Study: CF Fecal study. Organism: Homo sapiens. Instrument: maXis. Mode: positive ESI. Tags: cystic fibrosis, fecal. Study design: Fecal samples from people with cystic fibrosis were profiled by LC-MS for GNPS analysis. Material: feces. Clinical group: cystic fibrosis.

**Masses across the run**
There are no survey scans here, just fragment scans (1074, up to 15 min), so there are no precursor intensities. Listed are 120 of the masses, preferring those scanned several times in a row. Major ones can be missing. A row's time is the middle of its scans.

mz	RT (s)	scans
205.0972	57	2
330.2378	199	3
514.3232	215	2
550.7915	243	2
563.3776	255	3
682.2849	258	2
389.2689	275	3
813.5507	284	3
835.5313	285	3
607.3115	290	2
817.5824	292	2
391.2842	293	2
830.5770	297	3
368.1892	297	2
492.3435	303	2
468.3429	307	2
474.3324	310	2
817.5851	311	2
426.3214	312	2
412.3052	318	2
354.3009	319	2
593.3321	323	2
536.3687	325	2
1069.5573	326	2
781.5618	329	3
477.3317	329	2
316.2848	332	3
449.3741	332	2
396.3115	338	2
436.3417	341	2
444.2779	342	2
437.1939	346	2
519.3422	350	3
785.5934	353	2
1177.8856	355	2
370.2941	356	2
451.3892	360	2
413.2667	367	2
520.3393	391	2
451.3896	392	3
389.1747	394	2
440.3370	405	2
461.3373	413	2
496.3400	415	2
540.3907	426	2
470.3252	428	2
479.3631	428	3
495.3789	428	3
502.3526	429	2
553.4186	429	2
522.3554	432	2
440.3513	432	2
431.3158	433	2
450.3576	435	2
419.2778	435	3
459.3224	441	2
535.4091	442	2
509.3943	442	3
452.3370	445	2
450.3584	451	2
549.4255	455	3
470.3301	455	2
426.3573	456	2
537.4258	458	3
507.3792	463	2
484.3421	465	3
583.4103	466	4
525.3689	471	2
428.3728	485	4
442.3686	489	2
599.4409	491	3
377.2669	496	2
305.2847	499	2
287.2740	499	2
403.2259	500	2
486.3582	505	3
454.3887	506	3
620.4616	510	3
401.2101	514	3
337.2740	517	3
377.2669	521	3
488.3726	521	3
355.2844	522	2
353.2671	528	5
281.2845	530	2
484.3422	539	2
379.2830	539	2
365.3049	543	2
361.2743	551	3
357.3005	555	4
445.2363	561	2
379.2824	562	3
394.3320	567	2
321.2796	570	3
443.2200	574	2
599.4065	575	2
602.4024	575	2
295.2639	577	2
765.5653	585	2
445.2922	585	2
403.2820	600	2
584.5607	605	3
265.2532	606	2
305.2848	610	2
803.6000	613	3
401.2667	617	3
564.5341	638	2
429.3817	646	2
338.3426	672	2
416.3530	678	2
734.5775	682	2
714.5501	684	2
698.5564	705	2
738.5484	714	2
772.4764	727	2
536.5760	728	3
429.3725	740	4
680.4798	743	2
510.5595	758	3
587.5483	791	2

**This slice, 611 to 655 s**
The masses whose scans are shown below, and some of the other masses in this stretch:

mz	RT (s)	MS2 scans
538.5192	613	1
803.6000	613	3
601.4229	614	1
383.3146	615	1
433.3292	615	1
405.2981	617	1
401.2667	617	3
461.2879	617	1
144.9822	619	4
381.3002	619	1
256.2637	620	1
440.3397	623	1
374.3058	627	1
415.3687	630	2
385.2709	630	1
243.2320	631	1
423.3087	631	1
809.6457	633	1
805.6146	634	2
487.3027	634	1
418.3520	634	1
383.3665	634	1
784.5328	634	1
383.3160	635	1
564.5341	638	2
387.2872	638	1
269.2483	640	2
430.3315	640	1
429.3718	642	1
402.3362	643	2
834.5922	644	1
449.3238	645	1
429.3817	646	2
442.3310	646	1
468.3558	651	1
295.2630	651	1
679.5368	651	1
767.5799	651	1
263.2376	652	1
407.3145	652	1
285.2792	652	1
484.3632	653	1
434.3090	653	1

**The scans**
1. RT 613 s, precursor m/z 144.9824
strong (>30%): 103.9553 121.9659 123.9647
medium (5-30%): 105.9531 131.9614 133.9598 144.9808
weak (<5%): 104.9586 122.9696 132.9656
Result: Likely inorganic or metal-containing ion.

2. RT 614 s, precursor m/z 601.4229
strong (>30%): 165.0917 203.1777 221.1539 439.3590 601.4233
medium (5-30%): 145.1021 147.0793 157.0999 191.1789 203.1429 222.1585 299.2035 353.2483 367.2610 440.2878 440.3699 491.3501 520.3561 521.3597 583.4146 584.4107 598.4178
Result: Best ion formula, uncertain: C40H57O4+. This scan alone may not settle the call.
Peaks: 165.0917 C10H13O2+; 191.1789 C14H23+; 203.1429 C14H19O+; 221.1539 C14H21O2+; 353.2483 C24H33O2+; 439.3590 C30H47O2+; 491.3501 C33H47O3+; 520.3561 C34H48O4+•; 521.3597 C34H49O4+; 583.4146 C40H55O3+; 601.4233 C40H57O4+ (precursor)

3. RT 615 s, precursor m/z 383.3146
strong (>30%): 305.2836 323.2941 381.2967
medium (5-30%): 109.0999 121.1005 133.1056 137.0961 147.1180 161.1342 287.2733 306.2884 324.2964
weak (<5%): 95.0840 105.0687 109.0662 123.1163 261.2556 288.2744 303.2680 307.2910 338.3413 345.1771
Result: Best ion formula, uncertain: C23H43O4+.
Peaks: 121.1005 C9H13+; 137.0961 C9H13O+; 287.2733 C21H35+; 303.2680 C21H35O+; 305.2836 C21H37O+; 323.2941 C21H39O2+

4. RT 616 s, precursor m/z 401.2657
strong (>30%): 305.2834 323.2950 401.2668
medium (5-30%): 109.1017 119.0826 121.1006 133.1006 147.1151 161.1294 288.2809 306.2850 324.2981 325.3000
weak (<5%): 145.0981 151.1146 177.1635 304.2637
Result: By mass alone: 133.1006 C10H13+, 121.1006 C9H13+, 109.1017 C8H13+.

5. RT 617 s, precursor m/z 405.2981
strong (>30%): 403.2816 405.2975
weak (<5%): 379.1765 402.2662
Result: Best ion formula, uncertain: C23H42NaO4+. Another ion of the same compound would help confirm this.

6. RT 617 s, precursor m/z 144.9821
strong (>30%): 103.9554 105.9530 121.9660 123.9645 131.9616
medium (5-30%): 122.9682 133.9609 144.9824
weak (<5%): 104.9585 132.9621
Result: Likely inorganic or metal-containing ion.

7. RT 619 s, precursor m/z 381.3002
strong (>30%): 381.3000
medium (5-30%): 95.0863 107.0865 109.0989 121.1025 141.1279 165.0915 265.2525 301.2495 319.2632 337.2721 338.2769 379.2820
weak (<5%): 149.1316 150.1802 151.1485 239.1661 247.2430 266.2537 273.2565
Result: Best ion formula, uncertain: C23H41O4+.

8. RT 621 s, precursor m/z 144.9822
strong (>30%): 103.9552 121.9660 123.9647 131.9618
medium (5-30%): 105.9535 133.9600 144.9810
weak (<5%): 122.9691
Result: Likely inorganic or metal-containing ion.

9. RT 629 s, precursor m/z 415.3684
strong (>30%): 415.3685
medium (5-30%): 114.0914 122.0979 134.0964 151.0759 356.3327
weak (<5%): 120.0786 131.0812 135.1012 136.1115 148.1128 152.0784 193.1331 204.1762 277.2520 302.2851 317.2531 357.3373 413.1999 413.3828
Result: Best ion formula, uncertain: C27H47N2O+.
Peaks: 114.0914 C6H12NO+; 134.0964 C9H12N+; 136.1115 C9H14N+; 148.1128 C10H14N+; 193.1331 C11H17N2O+; 277.2520 C19H33O+; 302.2851 C21H36N+; 356.3327 C25H42N+; 415.3685 C27H47N2O+ (precursor)

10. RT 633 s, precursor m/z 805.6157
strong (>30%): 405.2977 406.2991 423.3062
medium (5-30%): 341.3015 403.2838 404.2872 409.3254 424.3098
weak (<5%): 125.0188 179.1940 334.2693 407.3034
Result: Best ion formula, uncertain: C46H86NaO9+. Another ion of the same compound would help confirm this.
Peaks: 403.2838 C25H39O4+

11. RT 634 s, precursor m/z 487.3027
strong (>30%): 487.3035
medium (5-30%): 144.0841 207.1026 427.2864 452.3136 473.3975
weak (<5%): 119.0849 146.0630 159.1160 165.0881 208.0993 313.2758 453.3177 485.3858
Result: Best ion formula, uncertain: C27H44NaO6+.

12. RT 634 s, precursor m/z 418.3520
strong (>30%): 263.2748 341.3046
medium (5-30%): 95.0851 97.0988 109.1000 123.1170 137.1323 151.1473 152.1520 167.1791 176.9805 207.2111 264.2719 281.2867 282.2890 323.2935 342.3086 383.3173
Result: Best ion formula, uncertain: C23H48NO5+.
Peaks: 95.0851 C7H11+; 123.1170 C9H15+; 137.1323 C10H17+; 151.1473 C11H19+; 167.1791 C12H23+; 207.2111 C15H27+; 323.2935 C21H39O2+; 341.3046 C21H41O3+; 383.3173 C23H43O4+

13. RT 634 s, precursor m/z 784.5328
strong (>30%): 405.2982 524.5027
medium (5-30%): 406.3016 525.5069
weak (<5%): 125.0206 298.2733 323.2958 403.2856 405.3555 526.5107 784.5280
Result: Best ion formula, uncertain: C39H79NO12P+.
Peaks: 405.2982 C25H41O4+; 524.5027 C33H66NO3+; 784.5280 C39H79NO12P+ (precursor)

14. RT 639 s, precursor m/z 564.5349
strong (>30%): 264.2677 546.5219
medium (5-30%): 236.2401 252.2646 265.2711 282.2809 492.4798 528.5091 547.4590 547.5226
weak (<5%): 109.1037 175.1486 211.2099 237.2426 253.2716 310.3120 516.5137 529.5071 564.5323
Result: ceramide; Cer 18:1;O2/18:1; C36H69NO3; [M+H]+.
Peaks: 175.1486 C13H19+; 264.2677 C18H34N+; 492.4798 C32H62NO2+; 546.5219 C36H68NO2+; 564.5323 C36H70NO3+ (precursor)

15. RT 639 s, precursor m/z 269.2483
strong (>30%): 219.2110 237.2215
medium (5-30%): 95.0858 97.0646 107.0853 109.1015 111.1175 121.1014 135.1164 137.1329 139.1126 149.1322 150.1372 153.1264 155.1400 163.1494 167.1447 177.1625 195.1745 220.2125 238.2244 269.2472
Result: Ion formula C17H33O2+; adduct and structure open. Likely class: Fatty Acyls.
Peaks: 95.0858 C7H11+; 97.0646 C6H9O+; 107.0853 C8H11+; 109.1015 C8H13+; 111.1175 C8H15+; 121.1014 C9H13+; 135.1164 C10H15+; 137.1329 C10H17+; 139.1126 C9H15O+; 153.1264 C10H17O+; 195.1745 C13H23O+; 219.2110 C16H27+; 237.2215 C16H29O+; 269.2472 C17H33O2+ (precursor)

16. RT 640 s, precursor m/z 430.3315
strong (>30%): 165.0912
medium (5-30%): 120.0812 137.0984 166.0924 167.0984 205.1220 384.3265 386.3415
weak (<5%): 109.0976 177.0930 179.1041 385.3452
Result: Best ion formula, uncertain: C27H44NO3+.
Peaks: 120.0812 C8H10N+; 165.0912 C10H13O2+; 205.1220 C13H17O2+; 384.3265 C26H42NO+; 386.3415 C26H44NO+

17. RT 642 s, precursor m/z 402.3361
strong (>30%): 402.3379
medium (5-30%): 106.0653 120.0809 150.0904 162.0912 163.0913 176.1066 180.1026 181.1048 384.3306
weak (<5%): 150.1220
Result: Ion formula C26H44NO2+; adduct and structure open.
Peaks: 106.0653 C7H8N+; 120.0809 C8H10N+; 150.0904 C9H12NO+; 162.0912 C10H12NO+; 176.1066 C11H14NO+; 180.1026 C10H14NO2+; 402.3379 C26H44NO2+ (precursor)

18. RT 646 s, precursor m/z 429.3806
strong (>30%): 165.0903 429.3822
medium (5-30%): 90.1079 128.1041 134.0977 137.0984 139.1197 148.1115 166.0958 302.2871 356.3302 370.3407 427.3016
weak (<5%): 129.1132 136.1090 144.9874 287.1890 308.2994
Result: By mass alone: 148.1115 C10H14N+, 129.1132 C5H13N4+.

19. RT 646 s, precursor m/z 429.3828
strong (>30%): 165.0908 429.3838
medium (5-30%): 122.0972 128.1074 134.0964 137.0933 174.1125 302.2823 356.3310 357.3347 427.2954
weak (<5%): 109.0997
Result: Best ion formula, uncertain: C28H49N2O+. This scan alone may not settle the call.

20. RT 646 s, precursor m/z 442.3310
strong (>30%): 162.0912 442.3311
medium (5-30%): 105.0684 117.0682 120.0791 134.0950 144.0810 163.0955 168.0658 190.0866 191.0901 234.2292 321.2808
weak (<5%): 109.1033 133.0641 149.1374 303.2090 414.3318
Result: Best ion formula, uncertain: C28H44NO3+.
Peaks: 133.0641 C9H9O+; 144.0810 C10H10N+; 162.0912 C10H12NO+; 168.0658 C8H10NO3+; 190.0866 C11H12NO2+; 442.3311 C28H44NO3+ (precursor)

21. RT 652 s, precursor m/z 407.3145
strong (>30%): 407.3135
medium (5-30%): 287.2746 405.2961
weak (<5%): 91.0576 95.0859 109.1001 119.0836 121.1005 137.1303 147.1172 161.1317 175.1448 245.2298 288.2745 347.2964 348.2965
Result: By mass alone: 161.1317 C12H17+, 147.1172 C11H15+, 121.1005 C9H13+, 95.0859 C7H11+.

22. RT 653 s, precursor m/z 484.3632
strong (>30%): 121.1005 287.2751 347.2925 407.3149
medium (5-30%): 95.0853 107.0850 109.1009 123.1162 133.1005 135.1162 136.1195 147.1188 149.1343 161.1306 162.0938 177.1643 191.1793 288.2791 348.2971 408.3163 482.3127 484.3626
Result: Best ion formula, uncertain: C27H50NO6+.
Peaks: 95.0853 C7H11+; 107.0850 C8H11+; 109.1009 C8H13+; 121.1005 C9H13+; 123.1162 C9H15+; 133.1005 C10H13+; 135.1162 C10H15+; 177.1643 C13H21+; 191.1793 C14H23+; 347.2925 C23H39O2+; 407.3149 C25H43O4+; 484.3626 C27H50NO6+ (precursor)

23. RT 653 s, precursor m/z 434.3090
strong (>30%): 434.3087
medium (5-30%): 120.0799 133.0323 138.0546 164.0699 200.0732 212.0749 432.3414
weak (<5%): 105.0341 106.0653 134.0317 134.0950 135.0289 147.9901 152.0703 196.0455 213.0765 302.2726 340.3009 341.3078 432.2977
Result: Candidate ion formulas, none certain: C26H44NO2S+ 0.76. The first would be C26H43NO2S as [M+H]+. Under C26H44NO2S+: peaks explained: 340.3009 C24H38N+, 212.0749 C10H14NO2S+, 200.0732 C9H14NO2S+, 164.0699 C9H10NO2+, 152.0703 C8H10NO2+, 138.0546 C7H8NO2+, 133.0323 C5H9O2S+, 120.0799 C8H10N+, 106.0653 C7H8N+, 105.0341 C7H5O+.

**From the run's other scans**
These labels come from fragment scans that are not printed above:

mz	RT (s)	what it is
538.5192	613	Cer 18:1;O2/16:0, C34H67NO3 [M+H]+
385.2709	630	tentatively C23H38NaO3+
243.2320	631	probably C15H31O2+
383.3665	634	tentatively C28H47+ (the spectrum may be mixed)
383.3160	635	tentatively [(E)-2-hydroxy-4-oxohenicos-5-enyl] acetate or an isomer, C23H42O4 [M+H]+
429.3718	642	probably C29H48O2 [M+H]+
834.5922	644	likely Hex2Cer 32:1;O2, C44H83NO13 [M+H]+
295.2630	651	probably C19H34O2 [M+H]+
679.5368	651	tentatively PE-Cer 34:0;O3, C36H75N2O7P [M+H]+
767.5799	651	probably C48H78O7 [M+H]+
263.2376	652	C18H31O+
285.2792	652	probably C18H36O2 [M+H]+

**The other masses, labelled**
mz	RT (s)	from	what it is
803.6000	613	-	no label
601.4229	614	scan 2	tentatively C40H57O4+
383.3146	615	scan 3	tentatively C23H43O4+
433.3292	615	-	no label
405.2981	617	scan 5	tentatively C23H42NaO4+
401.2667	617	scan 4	no label
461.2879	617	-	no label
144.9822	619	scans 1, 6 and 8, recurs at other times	probably an inorganic or metal-containing ion (perhaps background, or a peak's tail)
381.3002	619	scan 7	tentatively C23H41O4+
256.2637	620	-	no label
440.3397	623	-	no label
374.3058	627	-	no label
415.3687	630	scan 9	tentatively C27H47N2O+
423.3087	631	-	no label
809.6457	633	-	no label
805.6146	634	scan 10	tentatively C46H86NaO9+
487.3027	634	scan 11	tentatively C27H44NaO6+
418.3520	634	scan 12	tentatively C23H48NO5+
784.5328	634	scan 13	tentatively C39H79NO12P+
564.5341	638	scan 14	Cer 18:1;O2/18:1, C36H69NO3 [M+H]+
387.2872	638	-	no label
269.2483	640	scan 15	C17H33O2+
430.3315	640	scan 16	tentatively C27H44NO3+
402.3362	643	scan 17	C26H44NO2+
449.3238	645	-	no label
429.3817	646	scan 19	tentatively C28H49N2O+
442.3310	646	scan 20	tentatively C28H44NO3+
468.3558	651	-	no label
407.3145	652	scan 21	no label
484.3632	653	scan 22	tentatively C27H50NO6+
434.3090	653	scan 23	no label